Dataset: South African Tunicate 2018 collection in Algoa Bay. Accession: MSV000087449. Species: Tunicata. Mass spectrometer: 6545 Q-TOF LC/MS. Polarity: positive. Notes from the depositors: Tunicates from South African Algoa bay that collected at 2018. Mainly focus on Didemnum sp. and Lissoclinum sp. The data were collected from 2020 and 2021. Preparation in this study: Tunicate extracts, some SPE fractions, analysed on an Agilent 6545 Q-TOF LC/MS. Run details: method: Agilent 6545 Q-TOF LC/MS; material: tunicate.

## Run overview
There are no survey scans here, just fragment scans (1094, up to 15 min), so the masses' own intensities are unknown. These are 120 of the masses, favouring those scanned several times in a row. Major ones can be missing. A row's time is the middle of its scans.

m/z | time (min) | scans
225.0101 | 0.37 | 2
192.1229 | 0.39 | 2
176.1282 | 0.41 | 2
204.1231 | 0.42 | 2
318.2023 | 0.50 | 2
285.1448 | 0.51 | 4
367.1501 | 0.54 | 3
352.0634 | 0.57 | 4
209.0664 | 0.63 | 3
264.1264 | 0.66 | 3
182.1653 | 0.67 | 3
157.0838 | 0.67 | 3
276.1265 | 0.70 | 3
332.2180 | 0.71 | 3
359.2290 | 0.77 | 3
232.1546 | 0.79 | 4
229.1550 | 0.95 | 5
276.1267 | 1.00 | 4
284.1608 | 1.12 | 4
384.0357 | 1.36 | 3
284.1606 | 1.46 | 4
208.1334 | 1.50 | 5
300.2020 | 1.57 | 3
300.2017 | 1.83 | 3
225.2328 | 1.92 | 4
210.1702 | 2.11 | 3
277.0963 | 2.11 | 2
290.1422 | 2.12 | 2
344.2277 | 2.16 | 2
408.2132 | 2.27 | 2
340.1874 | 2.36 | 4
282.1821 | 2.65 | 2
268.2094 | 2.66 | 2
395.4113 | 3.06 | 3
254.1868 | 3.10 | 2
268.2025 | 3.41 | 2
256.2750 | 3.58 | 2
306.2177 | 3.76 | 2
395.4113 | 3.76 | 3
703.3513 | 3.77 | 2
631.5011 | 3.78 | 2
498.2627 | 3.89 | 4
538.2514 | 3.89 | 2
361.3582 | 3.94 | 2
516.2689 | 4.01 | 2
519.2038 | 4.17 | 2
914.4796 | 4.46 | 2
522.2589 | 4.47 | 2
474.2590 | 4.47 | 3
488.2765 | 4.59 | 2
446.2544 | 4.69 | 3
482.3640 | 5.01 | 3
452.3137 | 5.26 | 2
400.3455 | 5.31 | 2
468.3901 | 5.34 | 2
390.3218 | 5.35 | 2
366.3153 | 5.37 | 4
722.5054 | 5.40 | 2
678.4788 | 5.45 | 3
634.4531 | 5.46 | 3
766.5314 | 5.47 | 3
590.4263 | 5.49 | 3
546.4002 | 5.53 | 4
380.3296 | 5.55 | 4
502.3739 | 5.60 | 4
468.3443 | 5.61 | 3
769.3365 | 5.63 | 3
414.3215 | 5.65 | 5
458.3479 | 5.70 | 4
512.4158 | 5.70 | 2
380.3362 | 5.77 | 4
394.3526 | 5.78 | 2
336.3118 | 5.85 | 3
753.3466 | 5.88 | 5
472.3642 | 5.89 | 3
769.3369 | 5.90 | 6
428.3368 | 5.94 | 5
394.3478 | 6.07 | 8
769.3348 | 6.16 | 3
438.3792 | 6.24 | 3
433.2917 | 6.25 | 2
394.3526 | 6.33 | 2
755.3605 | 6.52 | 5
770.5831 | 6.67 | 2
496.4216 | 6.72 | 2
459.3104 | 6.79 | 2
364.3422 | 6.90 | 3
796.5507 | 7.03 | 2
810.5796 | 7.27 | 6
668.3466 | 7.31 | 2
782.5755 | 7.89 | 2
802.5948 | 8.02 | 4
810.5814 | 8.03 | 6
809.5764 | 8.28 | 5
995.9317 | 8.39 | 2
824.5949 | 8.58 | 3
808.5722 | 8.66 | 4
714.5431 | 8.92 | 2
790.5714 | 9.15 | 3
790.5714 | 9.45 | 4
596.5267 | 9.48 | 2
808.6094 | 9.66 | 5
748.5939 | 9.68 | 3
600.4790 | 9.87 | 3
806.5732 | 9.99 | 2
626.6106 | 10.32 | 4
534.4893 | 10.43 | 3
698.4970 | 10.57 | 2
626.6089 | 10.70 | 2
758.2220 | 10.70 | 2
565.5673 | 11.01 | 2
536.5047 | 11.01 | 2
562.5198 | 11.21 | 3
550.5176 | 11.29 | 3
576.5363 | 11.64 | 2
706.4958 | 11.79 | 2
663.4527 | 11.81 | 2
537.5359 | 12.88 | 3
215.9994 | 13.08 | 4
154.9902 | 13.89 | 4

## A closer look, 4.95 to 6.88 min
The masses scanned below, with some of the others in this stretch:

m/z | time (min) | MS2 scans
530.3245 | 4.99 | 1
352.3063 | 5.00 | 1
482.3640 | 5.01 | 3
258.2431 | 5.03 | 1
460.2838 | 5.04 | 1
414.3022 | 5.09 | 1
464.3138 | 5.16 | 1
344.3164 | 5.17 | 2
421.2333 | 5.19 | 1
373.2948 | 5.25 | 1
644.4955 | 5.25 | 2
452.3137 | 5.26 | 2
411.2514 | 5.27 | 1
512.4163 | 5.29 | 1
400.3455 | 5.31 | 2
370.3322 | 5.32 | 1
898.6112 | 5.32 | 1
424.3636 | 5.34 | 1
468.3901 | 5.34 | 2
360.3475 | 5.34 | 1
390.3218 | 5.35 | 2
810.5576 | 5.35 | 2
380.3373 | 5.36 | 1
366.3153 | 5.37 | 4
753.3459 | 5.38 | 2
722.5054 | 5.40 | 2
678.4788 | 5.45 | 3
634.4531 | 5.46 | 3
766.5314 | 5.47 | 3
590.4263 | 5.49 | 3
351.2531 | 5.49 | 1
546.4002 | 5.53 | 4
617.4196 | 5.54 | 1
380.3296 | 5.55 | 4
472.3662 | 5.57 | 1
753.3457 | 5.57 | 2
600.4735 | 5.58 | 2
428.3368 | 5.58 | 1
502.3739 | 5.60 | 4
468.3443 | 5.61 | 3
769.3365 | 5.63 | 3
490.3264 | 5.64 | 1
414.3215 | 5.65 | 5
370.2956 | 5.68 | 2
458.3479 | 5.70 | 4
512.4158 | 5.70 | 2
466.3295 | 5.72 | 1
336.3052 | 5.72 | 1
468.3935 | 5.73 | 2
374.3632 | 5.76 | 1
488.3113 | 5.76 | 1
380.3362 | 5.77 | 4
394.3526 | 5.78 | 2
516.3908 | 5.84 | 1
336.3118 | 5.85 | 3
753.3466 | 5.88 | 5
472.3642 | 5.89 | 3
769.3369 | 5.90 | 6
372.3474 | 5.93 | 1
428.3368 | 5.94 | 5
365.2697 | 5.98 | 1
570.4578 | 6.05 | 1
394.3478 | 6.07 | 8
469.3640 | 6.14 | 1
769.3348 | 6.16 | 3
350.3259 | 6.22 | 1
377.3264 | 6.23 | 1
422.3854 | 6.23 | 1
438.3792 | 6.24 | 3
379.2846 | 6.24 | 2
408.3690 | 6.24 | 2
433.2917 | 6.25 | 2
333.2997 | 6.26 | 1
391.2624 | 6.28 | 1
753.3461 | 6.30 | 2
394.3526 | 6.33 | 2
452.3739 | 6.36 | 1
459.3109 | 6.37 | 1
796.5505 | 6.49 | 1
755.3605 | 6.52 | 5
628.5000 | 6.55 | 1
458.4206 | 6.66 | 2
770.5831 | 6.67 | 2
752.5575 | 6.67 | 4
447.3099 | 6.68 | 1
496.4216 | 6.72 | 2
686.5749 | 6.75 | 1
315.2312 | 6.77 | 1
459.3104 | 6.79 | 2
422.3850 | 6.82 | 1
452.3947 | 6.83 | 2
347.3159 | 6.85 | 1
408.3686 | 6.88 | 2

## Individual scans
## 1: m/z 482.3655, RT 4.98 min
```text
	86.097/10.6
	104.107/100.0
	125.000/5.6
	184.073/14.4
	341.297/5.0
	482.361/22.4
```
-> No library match. No formula scored well. Fragments with one fitting formula: 104.107 C5H14NO+, 86.097 C5H12N+.

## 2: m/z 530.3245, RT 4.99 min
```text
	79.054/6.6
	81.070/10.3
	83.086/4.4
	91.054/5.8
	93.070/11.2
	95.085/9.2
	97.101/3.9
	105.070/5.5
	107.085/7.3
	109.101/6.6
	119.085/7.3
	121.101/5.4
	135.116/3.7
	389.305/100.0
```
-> [M+H]+ of LPE 22:4, C27H48NO7P (rule-based lipid annotation).
Annotated peaks:
  79.054 = C6H7+
  81.070 = C6H9+
  83.086 = C6H11+
  91.054 = C7H7+
  93.070 = C7H9+
  95.085 = C7H11+
  105.070 = C8H9+
  107.085 = C8H11+
  109.101 = C8H13+
  119.085 = C9H11+
  121.101 = C9H13+
  389.305 = C25H41O3+

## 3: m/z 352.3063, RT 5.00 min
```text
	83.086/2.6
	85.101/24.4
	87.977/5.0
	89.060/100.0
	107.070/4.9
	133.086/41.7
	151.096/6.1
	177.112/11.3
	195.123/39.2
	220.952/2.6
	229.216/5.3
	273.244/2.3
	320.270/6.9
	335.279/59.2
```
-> Likely formula C18H38O5 ([M+NH4]+, ion C18H42NO5+). Class: Organooxygen compounds.
Possible structures for C18H38O5 [M+NH4]+ (probability):
  2-[2-[2-(2-decoxyethoxy)ethoxy]ethoxy]ethanol, CCCCCCCCCCOCCOCCOCCOCCO 37%
  2-[2-[2-[2-(8-methylnonoxy)ethoxy]ethoxy]ethoxy]ethanol, CC(C)CCCCCCCOCCOCCOCCOCCO 5%
  something else 58%
Annotated peaks:
  85.101 = C6H13+
  107.070 = C4H11O3+
  151.096 = C6H15O4+
  195.123 = C8H19O5+
  335.279 = C18H39O5+ (NH3 lost)

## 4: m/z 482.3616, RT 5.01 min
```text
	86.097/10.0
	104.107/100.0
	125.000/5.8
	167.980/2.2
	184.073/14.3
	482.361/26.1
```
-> Likely the lipid LPC O-16:0 (C24H52NO6P, [M+H]+).
Annotated peaks:
  86.097 = C5H12N+
  104.107 = C5H14NO+
  125.000 = C2H6O4P+
  184.073 = C5H15NO4P+
  482.361 = precursor

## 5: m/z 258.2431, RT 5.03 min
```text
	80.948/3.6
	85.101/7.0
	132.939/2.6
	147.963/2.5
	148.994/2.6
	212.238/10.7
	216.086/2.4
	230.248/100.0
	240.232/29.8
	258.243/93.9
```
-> Likely formula C15H31NO2 ([M+H]+, ion C15H32NO2+).
Annotated peaks:
  85.101 = C6H13+
  212.238 = C14H30N+ (CH2O2 lost)
  230.248 = C14H32NO+ (CO lost)
  240.232 = C15H30NO+ (H2O lost)
  258.243 = precursor

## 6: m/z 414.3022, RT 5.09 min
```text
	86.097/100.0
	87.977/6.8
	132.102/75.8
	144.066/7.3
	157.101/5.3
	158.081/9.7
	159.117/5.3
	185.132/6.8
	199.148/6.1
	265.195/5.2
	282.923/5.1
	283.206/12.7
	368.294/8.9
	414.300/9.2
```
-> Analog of FA 20:4 amide of leucine; mass difference -4.0313, -H4. Ion C26H40NO3+, neutral C26H39NO3. Treat the relationship as a lead only.
Annotated peaks:
  86.097 = C5H12N+
  132.102 = C6H14NO2+
  157.101 = C12H13+
  159.117 = C12H15+
  185.132 = C14H17+
  199.148 = C15H19+
  265.195 = C20H25+
  283.206 = C20H27O+
  414.300 = precursor

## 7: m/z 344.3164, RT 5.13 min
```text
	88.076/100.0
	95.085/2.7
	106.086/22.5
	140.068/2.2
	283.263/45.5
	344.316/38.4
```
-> [M+H]+ of C20H41NO3; a weak lead is N,N-bis(2-hydroxyethyl)hexadecanamide, CCCCCCCCCCCCCCCC(=O)N(CCO)CCO or something close to it. Class: Fatty Acyls.
Annotated peaks:
  88.076 = C4H10NO+
  106.086 = C4H12NO2+
  283.263 = C18H35O2+ (C2H7NO lost)
  344.316 = precursor

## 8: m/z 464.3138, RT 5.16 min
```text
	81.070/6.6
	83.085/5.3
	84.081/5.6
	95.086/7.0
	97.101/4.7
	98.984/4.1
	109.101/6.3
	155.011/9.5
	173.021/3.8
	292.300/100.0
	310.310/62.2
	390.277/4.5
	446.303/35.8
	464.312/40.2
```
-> Likely formula C23H46NO6P ([M+H]+, ion C23H47NO6P+). Class: Glycerophospholipids.
Possible structures for C23H46NO6P [M+H]+ (probability):
  CCCCCC=CCC=CCCCCCCCCNCCOP(=O)(O)OCC(O)CO (in silico) 13%
  something else 87%
Annotated peaks:
  81.070 = C6H9+
  83.085 = C6H11+
  84.081 = C5H10N+
  95.086 = C7H11+
  97.101 = C7H13+
  98.984 = H4O4P+
  109.101 = C8H13+
  155.011 = C3H8O5P+
  292.300 = C20H38N+
  310.310 = C20H40NO+
  390.277 = C20H41NO4P+ (C3H6O2 lost)
  446.303 = C23H45NO5P+ (H2O lost)
  464.312 = precursor

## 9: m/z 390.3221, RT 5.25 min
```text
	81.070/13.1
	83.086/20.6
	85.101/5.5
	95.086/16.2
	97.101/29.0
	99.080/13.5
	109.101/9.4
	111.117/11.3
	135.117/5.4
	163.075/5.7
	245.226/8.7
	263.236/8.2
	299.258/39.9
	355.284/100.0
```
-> Likely the lipid MG 18:1;O (C21H40O5, [M+NH4]+).
Annotated peaks:
  81.070 = C6H9+
  83.086 = C6H11+
  85.101 = C6H13+
  95.086 = C7H11+
  97.101 = C7H13+
  99.080 = C6H11O+
  109.101 = C8H13+
  111.117 = C8H15+
  135.117 = C10H15+
  163.075 = C10H11O2+
  245.226 = C18H29+
  263.236 = C18H31O+
  299.258 = C18H35O3+ (C3H9NO2 lost)
  355.284 = C21H39O4+ (H2O + NH3 lost)

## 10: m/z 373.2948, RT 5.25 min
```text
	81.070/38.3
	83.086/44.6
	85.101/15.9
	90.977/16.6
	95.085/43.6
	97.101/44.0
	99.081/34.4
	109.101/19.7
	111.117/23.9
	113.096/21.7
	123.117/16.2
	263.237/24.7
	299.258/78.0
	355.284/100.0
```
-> A weak lead: MG 18:1;O, C21H40O5, [M+H]+.
Annotated peaks:
  81.070 = C6H9+
  83.086 = C6H11+
  85.101 = C6H13+
  95.085 = C7H11+
  97.101 = C7H13+
  99.081 = C6H11O+
  109.101 = C8H13+
  111.117 = C8H15+
  113.096 = C7H13O+
  123.117 = C9H15+
  263.237 = C18H31O+
  299.258 = C18H35O3+ (C3H6O2 lost)
  355.284 = C21H39O4+ (H2O lost)

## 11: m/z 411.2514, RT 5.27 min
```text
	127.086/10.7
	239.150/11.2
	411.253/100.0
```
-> Comes out with scan 9, and the two masses fit one molecule, C21H40O5, as [M+NH4]+ there and [M+K]+ here. So this ion is probably C21H40KO5+.

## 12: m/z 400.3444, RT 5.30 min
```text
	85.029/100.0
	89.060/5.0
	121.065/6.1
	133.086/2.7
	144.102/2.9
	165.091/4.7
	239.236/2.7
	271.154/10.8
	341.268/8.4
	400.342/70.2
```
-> The ion is C23H46NO4+. Class: Fatty Acyls.
Annotated peaks:
  85.029 = C4H5O2+
  121.065 = C8H9O+
  165.091 = C10H13O2+
  341.268 = C20H37O4+ (C3H9N lost)
  400.342 = precursor

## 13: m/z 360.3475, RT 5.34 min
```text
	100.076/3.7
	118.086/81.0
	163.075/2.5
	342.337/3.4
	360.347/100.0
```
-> Best ion formula, uncertain: C21H46NO3+.
Annotated peaks:
  100.076 = C5H10NO+
  118.086 = C5H12NO2+
  342.337 = C21H44NO2+ (H2O lost)
  360.347 = precursor

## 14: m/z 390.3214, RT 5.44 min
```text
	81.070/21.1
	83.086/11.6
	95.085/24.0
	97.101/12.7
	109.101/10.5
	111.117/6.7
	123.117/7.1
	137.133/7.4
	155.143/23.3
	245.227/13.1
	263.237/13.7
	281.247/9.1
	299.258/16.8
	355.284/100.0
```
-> The ion is C21H44NO5+.
Annotated peaks:
  81.070 = C6H9+
  83.086 = C6H11+
  95.085 = C7H11+
  97.101 = C7H13+
  109.101 = C8H13+
  111.117 = C8H15+
  123.117 = C9H15+
  137.133 = C10H17+
  155.143 = C10H19O+
  245.227 = C18H29+
  263.237 = C18H31O+
  281.247 = C18H33O2+
  299.258 = C18H35O3+ (C3H9NO2 lost)
  355.284 = C21H39O4+ (H2O + NH3 lost)

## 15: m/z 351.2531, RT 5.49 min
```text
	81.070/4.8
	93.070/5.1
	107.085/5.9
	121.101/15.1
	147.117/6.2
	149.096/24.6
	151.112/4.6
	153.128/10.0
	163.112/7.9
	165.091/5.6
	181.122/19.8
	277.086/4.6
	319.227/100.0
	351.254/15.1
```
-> Likely formula C21H34O4 ([M+H]+, ion C21H35O4+).
Annotated peaks:
  81.070 = C6H9+
  93.070 = C7H9+
  107.085 = C8H11+
  121.101 = C9H13+
  147.117 = C11H15+
  149.096 = C10H13O+
  151.112 = C10H15O+
  153.128 = C10H17O+
  163.112 = C11H15O+
  165.091 = C10H13O2+
  181.122 = C11H17O2+
  319.227 = C20H31O3+ (CH4O lost)
  351.254 = precursor

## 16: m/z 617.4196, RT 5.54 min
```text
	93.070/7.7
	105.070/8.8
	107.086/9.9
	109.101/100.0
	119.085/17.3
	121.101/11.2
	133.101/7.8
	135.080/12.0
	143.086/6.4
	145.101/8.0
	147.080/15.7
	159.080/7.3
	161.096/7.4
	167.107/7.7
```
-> Level 3: related to the [M+H]+ ion of Fucoxanthin, CC(=O)OC1CC(C)(C)C(=C=CC(C)=CC=CC(C)=CC=CC=C(C)C=CC=C(C)C(=O)CC23OC2(C)CC(O)CC3(C)C)C(C)(O)C1, with -C2H2O (-42.0106 Da). Likely C40H56O5, observed as [M+H]+. Treat the relationship as a lead only.
Annotated peaks:
  93.070 = C7H9+
  105.070 = C8H9+
  107.086 = C8H11+
  109.101 = C8H13+
  119.085 = C9H11+
  121.101 = C9H13+
  133.101 = C10H13+
  135.080 = C9H11O+
  143.086 = C11H11+
  145.101 = C11H13+
  147.080 = C10H11O+
  159.080 = C11H11O+
  161.096 = C11H13O+

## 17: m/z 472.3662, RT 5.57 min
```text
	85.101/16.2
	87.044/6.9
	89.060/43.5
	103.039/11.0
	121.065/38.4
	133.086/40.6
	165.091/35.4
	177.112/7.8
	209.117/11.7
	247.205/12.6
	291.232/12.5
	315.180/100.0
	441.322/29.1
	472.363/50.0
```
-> Likely formula C26H46O6 ([M+NH4]+, ion C26H50NO6+). Class: Benzene and substituted derivatives.
Possible structures for C26H46O6 [M+NH4]+ (probability):
  CCCCCCCC(C)(C)c1ccc(OCCOCCOCCOCCOCCO)cc1 (in silico) 7%
  CCCCCCCCCCc1ccc(OCCOCCOCCOCCOCCO)cc1 (in silico) 6%
  something else 87%
Annotated peaks:
  85.101 = C6H13+
  87.044 = C4H7O2+
  103.039 = C4H7O3+
  121.065 = C8H9O+
  165.091 = C10H13O2+
  209.117 = C12H17O3+
  247.205 = C17H27O+
  315.180 = C16H27O6+
  441.322 = C25H45O6+ (CH5N lost)
  472.363 = precursor

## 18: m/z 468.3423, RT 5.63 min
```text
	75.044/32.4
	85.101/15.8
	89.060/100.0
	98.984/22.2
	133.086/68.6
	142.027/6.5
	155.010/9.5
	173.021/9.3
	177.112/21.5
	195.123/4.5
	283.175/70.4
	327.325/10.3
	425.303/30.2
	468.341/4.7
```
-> The ion is C23H51NO6P+. Class: Glycerophospholipids.
Annotated peaks:
  75.044 = C3H7O2+
  85.101 = C6H13+
  98.984 = H4O4P+
  142.027 = C2H9NO4P+
  155.010 = C3H8O5P+
  173.021 = C3H10O6P+
  327.325 = C21H43O2+
  425.303 = C21H46O6P+ (C2H5N lost)
  468.341 = precursor

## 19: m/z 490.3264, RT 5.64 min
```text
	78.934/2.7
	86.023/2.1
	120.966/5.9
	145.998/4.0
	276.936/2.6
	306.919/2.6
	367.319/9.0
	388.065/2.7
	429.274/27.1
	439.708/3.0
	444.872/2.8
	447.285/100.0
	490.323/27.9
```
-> Likely the lipid LPE O-18:0 (C23H50NO6P, [M+Na]+).
Annotated peaks:
  145.998 = C2H6NNaO3P+
  367.319 = C21H44NaO3+
  429.274 = C21H43NaO5P+ (C2H7NO lost)
  447.285 = C21H45NaO6P+ (C2H5N lost)
  490.323 = precursor

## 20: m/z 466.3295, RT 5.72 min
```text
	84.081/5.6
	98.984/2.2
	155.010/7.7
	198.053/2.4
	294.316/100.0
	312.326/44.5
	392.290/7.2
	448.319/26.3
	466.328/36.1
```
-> Likely formula C23H48NO6P ([M+H]+, ion C23H49NO6P+). Class: Glycerophospholipids.
Annotated peaks:
  84.081 = C5H10N+
  155.010 = C3H8O5P+
  294.316 = C20H40N+
  312.326 = C20H42NO+
  392.290 = C20H43NO4P+ (C3H6O2 lost)
  448.319 = C23H47NO5P+ (H2O lost)
  466.328 = precursor

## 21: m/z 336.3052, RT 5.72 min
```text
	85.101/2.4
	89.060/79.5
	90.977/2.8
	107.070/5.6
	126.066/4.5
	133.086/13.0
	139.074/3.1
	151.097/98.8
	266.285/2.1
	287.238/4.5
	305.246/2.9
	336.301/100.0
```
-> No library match. No formula scored well. Fragments with one fitting formula: 107.070 C4H11O3+, 89.060 C4H9O2+.

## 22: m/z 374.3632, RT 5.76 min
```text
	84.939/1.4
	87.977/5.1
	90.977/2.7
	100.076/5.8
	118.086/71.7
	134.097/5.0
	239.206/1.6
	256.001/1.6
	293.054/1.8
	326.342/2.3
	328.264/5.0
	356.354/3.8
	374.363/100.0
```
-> Best ion formula, uncertain: C22H48NO3+.
Annotated peaks:
  100.076 = C5H10NO+
  118.086 = C5H12NO2+
  356.354 = C22H46NO2+ (H2O lost)
  374.363 = precursor

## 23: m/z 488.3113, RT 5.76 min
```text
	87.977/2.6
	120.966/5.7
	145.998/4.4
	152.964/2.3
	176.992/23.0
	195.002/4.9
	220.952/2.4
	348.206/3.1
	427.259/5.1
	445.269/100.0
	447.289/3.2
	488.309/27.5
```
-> Appears at about the same time as scan 20, and together they fit one molecule, C23H48NO6P, as [M+H]+ there and [M+Na]+ here. Likely the lipid LPE O-18:1 (C23H48NO6P, [M+Na]+).
Annotated peaks:
  145.998 = C2H6NNaO3P+
  176.992 = C3H7NaO5P+
  195.002 = C3H9NaO6P+
  427.259 = C21H41NaO5P+ (C2H7NO lost)
  445.269 = C21H43NaO6P+ (C2H5N lost)
  488.309 = precursor

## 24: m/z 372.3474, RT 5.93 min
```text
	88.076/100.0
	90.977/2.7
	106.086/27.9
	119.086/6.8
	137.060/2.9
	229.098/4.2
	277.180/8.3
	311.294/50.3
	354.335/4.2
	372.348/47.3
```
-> Likely formula C22H45NO3 ([M+H]+, ion C22H46NO3+). Class: Fatty Acyls.
Possible structures for C22H45NO3 [M+H]+ (probability):
  2-(2-hydroxyethylamino)ethyl octadecanoate, CCCCCCCCCCCCCCCCCC(=O)OCCNCCO 19%
  N,N-bis(2-hydroxyethyl)octadecanamide, CCCCCCCCCCCCCCCCCC(=O)N(CCO)CCO 16%
  something else 65%
Annotated peaks:
  88.076 = C4H10NO+
  106.086 = C4H12NO2+
  119.086 = C9H11+
  311.294 = C20H39O2+ (C2H7NO lost)
  354.335 = C22H44NO2+ (H2O lost)
  372.348 = precursor

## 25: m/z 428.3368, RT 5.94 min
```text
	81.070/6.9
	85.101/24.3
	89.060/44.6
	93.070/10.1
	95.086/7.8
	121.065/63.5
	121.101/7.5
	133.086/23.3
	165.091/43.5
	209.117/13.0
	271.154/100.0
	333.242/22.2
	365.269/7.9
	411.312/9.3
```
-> Likely formula C24H42O5 ([M+NH4]+, ion C24H46NO5+).
Annotated peaks:
  81.070 = C6H9+
  85.101 = C6H13+
  93.070 = C7H9+
  95.086 = C7H11+
  121.065 = C8H9O+
  121.101 = C9H13+
  165.091 = C10H13O2+
  209.117 = C12H17O3+
  271.154 = C14H23O5+
  333.242 = C21H33O3+
  365.269 = C22H37O4+
  411.312 = C24H43O5+ (NH3 lost)

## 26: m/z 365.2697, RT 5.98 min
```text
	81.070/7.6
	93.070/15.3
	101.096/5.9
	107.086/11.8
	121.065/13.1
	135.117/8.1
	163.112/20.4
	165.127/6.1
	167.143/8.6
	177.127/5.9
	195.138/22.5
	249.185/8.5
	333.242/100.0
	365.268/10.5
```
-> Likely formula C22H36O4 ([M+H]+, ion C22H37O4+).
Annotated peaks:
  81.070 = C6H9+
  93.070 = C7H9+
  101.096 = C6H13O+
  107.086 = C8H11+
  121.065 = C8H9O+
  135.117 = C10H15+
  163.112 = C11H15O+
  165.127 = C11H17O+
  167.143 = C11H19O+
  177.127 = C12H17O+
  195.138 = C12H19O2+
  249.185 = C16H25O2+
  333.242 = C21H33O3+ (CH4O lost)
  365.268 = precursor

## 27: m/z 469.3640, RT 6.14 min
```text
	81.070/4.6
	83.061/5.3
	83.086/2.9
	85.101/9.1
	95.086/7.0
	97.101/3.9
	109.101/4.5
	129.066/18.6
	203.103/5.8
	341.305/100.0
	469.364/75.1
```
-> Level 4: C26H48N2O5 | [M+H]+.
Annotated peaks:
  81.070 = C6H9+
  83.061 = C4H7N2+
  85.101 = C6H13+
  95.086 = C7H11+
  109.101 = C8H13+
  129.066 = C5H9N2O2+
  203.103 = C8H15N2O4+
  341.305 = C21H41O3+
  469.364 = precursor

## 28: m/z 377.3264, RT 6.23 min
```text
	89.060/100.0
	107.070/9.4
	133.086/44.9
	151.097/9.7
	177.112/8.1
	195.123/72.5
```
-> Likely formula C21H44O5 ([M+H]+, ion C21H45O5+). Class: Organooxygen compounds.
Possible structures for C21H44O5 [M+H]+ (probability):
  2-[2-[2-(2-tridecoxyethoxy)ethoxy]ethoxy]ethanol, CCCCCCCCCCCCCOCCOCCOCCOCCO 46%
  2-[2-[2-[2-(11-methyldodecoxy)ethoxy]ethoxy]ethoxy]ethanol, CC(C)CCCCCCCCCCOCCOCCOCCOCCO 3%
  something else 51%
Annotated peaks:
  107.070 = C4H11O3+
  151.097 = C6H15O4+
  195.123 = C8H19O5+

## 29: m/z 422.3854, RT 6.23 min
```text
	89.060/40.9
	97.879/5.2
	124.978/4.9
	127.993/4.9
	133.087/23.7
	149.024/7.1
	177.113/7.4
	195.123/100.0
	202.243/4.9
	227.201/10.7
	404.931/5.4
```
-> [M+NH4]+ of C23H48O5; a weak lead is 2-[2-[2-(2-pentadecoxyethoxy)ethoxy]ethoxy]ethanol, CCCCCCCCCCCCCCCOCCOCCOCCOCCO or something close to it.
Possible structures for C23H48O5 [M+NH4]+ (probability):
  2-[2-[2-(2-pentadecoxyethoxy)ethoxy]ethoxy]ethanol, CCCCCCCCCCCCCCCOCCOCCOCCOCCO 29%
  something else 71%
Annotated peaks:
  195.123 = C8H19O5+
  227.201 = C14H27O2+

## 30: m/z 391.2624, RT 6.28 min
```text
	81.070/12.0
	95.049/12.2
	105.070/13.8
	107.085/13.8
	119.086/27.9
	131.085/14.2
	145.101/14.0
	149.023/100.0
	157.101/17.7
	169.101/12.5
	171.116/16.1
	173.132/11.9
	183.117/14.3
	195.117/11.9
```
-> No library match. Candidate ion formulas, none certain: C19H39N2O4S+ 0.32. Fragments with one fitting formula: 173.132 C13H17+, 171.116 C13H15+, 169.101 C13H13+, 157.101 C12H13+, 145.101 C11H13+, 131.085 C10H11+, 119.086 C9H11+, 107.085 C8H11+, 105.070 C8H9+, 81.070 C6H9+.

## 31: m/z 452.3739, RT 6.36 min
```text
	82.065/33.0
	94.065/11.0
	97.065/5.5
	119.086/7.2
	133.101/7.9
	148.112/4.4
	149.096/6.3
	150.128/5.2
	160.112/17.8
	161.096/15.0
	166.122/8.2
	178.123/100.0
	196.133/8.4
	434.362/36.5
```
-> The ion is C27H50NO4+.
Annotated peaks:
  82.065 = C5H8N+
  94.065 = C6H8N+
  97.065 = C6H9O+
  119.086 = C9H11+
  133.101 = C10H13+
  148.112 = C10H14N+
  149.096 = C10H13O+
  150.128 = C10H16N+
  160.112 = C11H14N+
  161.096 = C11H13O+
  166.122 = C10H16NO+
  178.123 = C11H16NO+
  196.133 = C11H18NO2+
  434.362 = C27H48NO3+ (H2O lost)

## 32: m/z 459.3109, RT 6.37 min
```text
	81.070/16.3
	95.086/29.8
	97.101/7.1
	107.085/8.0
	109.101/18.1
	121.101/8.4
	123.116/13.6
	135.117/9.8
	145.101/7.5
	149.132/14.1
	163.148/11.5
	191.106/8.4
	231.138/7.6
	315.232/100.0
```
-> Likely formula C28H42O5 ([M+H]+, ion C28H43O5+). Class: Prenol lipids.
Possible structures for C28H42O5 [M+H]+ (probability):
  Chaxine B, CC(C)C(C)C=CC(C)C1CCC2C(=CC(=O)OC3(C)CCC(O)CC3=O)C(=O)CCC21C 41%
  CC(C)C(C)C=CC(C)C1CCC2C(=CC(=O)OC3CCC(C)(O)C(=O)C3)C(=O)CCC21C 16%
  something else 43%
Annotated peaks:
  81.070 = C6H9+
  95.086 = C7H11+
  97.101 = C7H13+
  107.085 = C8H11+
  109.101 = C8H13+
  121.101 = C9H13+
  123.116 = C9H15+
  135.117 = C10H15+
  145.101 = C11H13+
  149.132 = C11H17+
  163.148 = C12H19+
  191.106 = C12H15O2+
  231.138 = C15H19O2+
  315.232 = C21H31O2+

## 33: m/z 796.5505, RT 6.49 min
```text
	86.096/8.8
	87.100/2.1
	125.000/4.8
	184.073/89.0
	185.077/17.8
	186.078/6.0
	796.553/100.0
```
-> Likely formula C44H78NO9P ([M+H]+, ion C44H79NO9P+). Class: Glycerophospholipids.
Annotated peaks:
  86.096 = C5H12N+
  125.000 = C2H6O4P+
  184.073 = C5H15NO4P+
  796.553 = precursor

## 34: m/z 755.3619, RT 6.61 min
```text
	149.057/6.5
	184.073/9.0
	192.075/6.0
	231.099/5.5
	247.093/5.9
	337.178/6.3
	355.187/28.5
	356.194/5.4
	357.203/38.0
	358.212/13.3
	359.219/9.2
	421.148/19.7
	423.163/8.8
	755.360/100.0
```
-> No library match. Candidate ion formulas, none certain: C39H56NaO13+ 0.14.

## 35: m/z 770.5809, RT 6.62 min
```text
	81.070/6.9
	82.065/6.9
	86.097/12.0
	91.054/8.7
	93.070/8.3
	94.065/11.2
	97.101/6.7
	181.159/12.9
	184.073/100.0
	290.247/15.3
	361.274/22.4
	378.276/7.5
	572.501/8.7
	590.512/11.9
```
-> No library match. No formula scored well. Fragments with one fitting formula: 97.101 C7H13+, 94.065 C6H8N+, 93.070 C7H9+, 91.054 C7H7+, 86.097 C5H12N+, 82.065 C5H8N+, 81.070 C6H9+.

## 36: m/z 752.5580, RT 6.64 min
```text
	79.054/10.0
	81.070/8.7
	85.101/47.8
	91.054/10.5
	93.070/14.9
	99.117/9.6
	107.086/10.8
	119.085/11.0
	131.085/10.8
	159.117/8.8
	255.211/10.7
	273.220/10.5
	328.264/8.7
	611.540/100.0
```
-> The ion is C43H79NO7P+. Class: Glycerophospholipids.
Annotated peaks:
  79.054 = C6H7+
  81.070 = C6H9+
  85.101 = C6H13+
  91.054 = C7H7+
  93.070 = C7H9+
  99.117 = C7H15+
  107.086 = C8H11+
  119.085 = C9H11+
  131.085 = C10H11+
  159.117 = C12H15+
  255.211 = C19H27+
  273.220 = C19H29O+
  328.264 = C22H34NO+
  611.540 = C41H71O3+

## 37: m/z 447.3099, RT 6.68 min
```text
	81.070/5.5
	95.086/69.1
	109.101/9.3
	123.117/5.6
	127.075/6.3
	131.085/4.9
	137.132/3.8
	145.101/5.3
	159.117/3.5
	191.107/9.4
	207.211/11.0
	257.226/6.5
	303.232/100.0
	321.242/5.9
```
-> The ion is C27H43O5+.
Possible structures for C27H42O5 [M+H]+ (probability):
  CC(C)CCCC(C)C1CCC2C(=CC(=O)OC3(C)CCC(O)CC3=O)C(=O)CCC21C 19%
  something else 81%
Annotated peaks:
  81.070 = C6H9+
  95.086 = C7H11+
  109.101 = C8H13+
  123.117 = C9H15+
  127.075 = C7H11O2+
  131.085 = C10H11+
  145.101 = C11H13+
  191.107 = C12H15O2+
  207.211 = C15H27+
  257.226 = C19H29+
  303.232 = C20H31O2+
  321.242 = C20H33O3+

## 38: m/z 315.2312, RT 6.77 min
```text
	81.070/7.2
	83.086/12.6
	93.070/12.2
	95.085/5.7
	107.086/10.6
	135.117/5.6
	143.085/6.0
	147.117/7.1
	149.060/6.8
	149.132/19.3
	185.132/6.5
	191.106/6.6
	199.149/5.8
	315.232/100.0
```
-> The ion is C21H31O2+.
Annotated peaks:
  81.070 = C6H9+
  83.086 = C6H11+
  93.070 = C7H9+
  95.085 = C7H11+
  107.086 = C8H11+
  135.117 = C10H15+
  143.085 = C11H11+
  147.117 = C11H15+
  149.060 = C9H9O2+
  149.132 = C11H17+
  185.132 = C14H17+
  191.106 = C12H15O2+
  199.149 = C15H19+
  315.232 = precursor

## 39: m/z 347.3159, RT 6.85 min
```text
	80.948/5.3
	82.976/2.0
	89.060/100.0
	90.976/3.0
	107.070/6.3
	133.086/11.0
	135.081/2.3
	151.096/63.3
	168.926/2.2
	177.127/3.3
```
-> [M+H]+ of C20H42O4; probably 2-[2-(2-tetradecoxyethoxy)ethoxy]ethanol, CCCCCCCCCCCCCCOCCOCCOCCO or a near isomer. Class: Organooxygen compounds.
Annotated peaks:
  107.070 = C4H11O3+
  151.096 = C6H15O4+

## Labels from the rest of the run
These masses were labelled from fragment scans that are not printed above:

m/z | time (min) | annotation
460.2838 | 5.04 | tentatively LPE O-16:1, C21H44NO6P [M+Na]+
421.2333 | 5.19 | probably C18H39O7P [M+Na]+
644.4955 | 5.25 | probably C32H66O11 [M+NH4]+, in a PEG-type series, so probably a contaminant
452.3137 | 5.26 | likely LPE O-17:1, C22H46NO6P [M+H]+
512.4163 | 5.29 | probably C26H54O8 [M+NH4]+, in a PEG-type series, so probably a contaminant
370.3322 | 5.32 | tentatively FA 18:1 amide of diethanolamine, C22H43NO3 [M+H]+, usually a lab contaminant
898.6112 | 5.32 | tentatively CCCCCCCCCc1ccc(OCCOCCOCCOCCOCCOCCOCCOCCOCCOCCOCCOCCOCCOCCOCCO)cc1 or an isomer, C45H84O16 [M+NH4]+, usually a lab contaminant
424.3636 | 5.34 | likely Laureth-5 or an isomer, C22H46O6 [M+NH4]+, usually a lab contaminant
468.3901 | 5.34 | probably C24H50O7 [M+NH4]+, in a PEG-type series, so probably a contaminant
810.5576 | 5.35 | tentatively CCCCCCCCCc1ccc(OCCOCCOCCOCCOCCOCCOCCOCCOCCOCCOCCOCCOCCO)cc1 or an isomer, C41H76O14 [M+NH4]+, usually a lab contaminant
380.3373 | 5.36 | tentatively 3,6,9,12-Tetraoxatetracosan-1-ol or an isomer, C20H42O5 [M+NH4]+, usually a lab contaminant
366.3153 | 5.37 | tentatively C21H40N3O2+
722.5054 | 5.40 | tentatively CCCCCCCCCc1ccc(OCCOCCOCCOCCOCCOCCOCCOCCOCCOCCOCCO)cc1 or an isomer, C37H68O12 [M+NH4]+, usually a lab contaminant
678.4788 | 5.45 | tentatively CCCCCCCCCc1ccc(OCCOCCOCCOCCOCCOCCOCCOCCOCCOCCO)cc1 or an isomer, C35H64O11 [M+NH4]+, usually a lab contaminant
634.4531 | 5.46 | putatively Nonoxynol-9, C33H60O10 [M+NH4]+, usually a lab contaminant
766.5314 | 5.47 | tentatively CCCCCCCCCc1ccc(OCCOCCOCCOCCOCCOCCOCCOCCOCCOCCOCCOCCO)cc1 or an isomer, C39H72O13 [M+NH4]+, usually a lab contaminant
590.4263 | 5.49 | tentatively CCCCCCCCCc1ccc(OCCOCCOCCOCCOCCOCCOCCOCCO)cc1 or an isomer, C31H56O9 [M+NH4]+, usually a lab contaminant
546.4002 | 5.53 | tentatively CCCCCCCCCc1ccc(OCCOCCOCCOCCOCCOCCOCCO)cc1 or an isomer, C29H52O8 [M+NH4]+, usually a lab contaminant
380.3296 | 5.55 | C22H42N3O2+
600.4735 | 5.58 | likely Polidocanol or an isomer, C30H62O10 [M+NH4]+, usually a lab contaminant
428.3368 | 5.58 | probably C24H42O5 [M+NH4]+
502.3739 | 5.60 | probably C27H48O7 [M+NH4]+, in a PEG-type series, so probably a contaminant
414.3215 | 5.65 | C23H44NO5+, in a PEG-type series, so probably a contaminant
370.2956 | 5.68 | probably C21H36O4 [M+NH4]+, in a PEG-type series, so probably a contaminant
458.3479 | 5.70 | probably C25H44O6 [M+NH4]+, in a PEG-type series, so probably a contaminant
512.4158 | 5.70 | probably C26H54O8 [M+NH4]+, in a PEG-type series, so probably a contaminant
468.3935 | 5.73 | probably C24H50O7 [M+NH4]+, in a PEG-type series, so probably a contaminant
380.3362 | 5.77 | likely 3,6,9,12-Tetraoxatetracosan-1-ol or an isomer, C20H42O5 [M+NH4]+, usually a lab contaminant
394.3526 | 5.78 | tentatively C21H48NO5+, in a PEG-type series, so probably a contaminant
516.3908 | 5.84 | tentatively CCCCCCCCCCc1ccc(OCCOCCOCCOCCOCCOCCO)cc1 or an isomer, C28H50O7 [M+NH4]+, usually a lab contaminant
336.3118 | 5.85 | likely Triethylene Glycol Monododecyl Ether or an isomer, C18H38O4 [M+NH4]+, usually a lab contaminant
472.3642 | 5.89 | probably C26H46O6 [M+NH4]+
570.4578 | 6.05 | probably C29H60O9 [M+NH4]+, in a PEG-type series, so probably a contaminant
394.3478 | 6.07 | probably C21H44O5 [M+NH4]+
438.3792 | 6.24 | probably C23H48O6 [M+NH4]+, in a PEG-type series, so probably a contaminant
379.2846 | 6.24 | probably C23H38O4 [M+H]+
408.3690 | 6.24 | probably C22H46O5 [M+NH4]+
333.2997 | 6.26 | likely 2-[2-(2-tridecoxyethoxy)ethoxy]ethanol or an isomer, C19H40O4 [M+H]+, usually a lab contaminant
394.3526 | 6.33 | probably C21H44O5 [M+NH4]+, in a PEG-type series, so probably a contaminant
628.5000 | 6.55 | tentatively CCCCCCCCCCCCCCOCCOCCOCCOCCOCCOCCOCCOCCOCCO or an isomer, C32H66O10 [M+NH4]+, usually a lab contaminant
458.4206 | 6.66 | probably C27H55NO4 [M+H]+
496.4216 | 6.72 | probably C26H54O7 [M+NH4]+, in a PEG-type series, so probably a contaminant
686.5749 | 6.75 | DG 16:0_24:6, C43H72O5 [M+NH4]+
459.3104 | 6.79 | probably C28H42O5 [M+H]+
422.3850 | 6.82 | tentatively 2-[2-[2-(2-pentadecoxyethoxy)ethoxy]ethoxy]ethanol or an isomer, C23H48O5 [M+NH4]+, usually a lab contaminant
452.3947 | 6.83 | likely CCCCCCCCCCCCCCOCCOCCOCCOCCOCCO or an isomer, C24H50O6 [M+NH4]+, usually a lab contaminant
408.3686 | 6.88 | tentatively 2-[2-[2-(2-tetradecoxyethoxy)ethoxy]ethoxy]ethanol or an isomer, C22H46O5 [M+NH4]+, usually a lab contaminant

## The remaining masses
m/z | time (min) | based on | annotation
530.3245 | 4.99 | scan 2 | LPE 22:4, C27H48NO7P [M+H]+
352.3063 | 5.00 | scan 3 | probably C18H38O5 [M+NH4]+
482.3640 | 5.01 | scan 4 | likely LPC O-16:0, C24H52NO6P [M+H]+
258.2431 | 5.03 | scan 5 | probably C15H31NO2 [M+H]+
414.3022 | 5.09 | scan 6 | C26H40NO3+
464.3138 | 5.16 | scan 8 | probably C23H46NO6P [M+H]+
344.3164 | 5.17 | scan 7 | tentatively N,N-bis(2-hydroxyethyl)hexadecanamide or an isomer, C20H41NO3 [M+H]+, usually a lab contaminant
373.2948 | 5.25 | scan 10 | tentatively MG 18:1;O, C21H40O5 [M+H]+
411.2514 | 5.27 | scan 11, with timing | probably [M+K]+ of the molecule that gives 390.3218 (likely MG 18:1;O)
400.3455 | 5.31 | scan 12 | C23H46NO4+
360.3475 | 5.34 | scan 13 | tentatively C21H46NO3+
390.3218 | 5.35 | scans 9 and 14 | likely MG 18:1;O, C21H40O5 [M+NH4]+
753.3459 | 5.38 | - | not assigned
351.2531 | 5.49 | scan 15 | probably C21H34O4 [M+H]+
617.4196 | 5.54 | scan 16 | probably C40H56O5 [M+H]+
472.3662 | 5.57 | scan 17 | probably C26H46O6 [M+NH4]+
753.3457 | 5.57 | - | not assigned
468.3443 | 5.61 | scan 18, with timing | probably [M+H]+ of the molecule that gives 490.3264 (likely LPE O-18:0)
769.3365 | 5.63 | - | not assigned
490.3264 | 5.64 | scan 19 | likely LPE O-18:0, C23H50NO6P [M+Na]+
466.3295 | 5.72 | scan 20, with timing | probably [M+H]+ of the molecule that gives 488.3113 (likely LPE O-18:1)
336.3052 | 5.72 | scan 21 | not assigned
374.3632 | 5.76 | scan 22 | tentatively C22H48NO3+
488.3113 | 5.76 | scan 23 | likely LPE O-18:1, C23H48NO6P [M+Na]+
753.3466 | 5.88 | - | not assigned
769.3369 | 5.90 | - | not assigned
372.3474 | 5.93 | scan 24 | probably C22H45NO3 [M+H]+
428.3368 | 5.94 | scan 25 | probably C24H42O5 [M+NH4]+
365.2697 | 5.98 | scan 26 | probably C22H36O4 [M+H]+
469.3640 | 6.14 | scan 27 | probably C26H48N2O5 [M+H]+
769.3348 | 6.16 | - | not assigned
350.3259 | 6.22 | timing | probably [M+NH4]+ of the molecule that gives 333.2997 (likely 2-[2-(2-tridecoxyethoxy)ethoxy]ethanol or an isomer), usually a lab contaminant
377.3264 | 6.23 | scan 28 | probably C21H44O5 [M+H]+
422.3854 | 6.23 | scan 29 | tentatively 2-[2-[2-(2-pentadecoxyethoxy)ethoxy]ethoxy]ethanol or an isomer, C23H48O5 [M+NH4]+, usually a lab contaminant
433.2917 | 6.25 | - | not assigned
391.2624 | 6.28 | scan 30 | not assigned
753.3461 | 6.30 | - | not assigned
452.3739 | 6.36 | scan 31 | C27H50NO4+
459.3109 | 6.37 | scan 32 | probably C28H42O5 [M+H]+
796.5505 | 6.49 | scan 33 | probably C44H78NO9P [M+H]+
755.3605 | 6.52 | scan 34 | not assigned
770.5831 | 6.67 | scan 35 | not assigned
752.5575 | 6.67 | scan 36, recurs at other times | C43H79NO7P+ (perhaps background, or a peak's tail)
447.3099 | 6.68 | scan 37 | C27H43O5+
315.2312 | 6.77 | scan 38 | C21H31O2+
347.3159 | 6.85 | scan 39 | likely 2-[2-(2-tetradecoxyethoxy)ethoxy]ethanol or an isomer, C20H42O4 [M+H]+, usually a lab contaminant

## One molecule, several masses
- At 5.35 min, 2 masses probably come from one molecule, likely MG 18:1;O (C21H40O5): 390.3218 [M+NH4]+ and 411.2514 [M+K]+.
- At 5.64 min, 2 masses probably come from one molecule, likely LPE O-18:0 (C23H50NO6P): 490.3264 [M+Na]+ and 468.3443 [M+H]+.
- At 5.76 min, 2 masses probably come from one molecule, likely LPE O-18:1 (C23H48NO6P): 488.3113 [M+Na]+ and 466.3295 [M+H]+.
- At 6.26 min, 2 masses probably come from one molecule, likely 2-[2-(2-tridecoxyethoxy)ethoxy]ethanol or an isomer (C19H40O4), usually a lab contaminant: 333.2997 [M+H]+ and 350.3259 [M+NH4]+.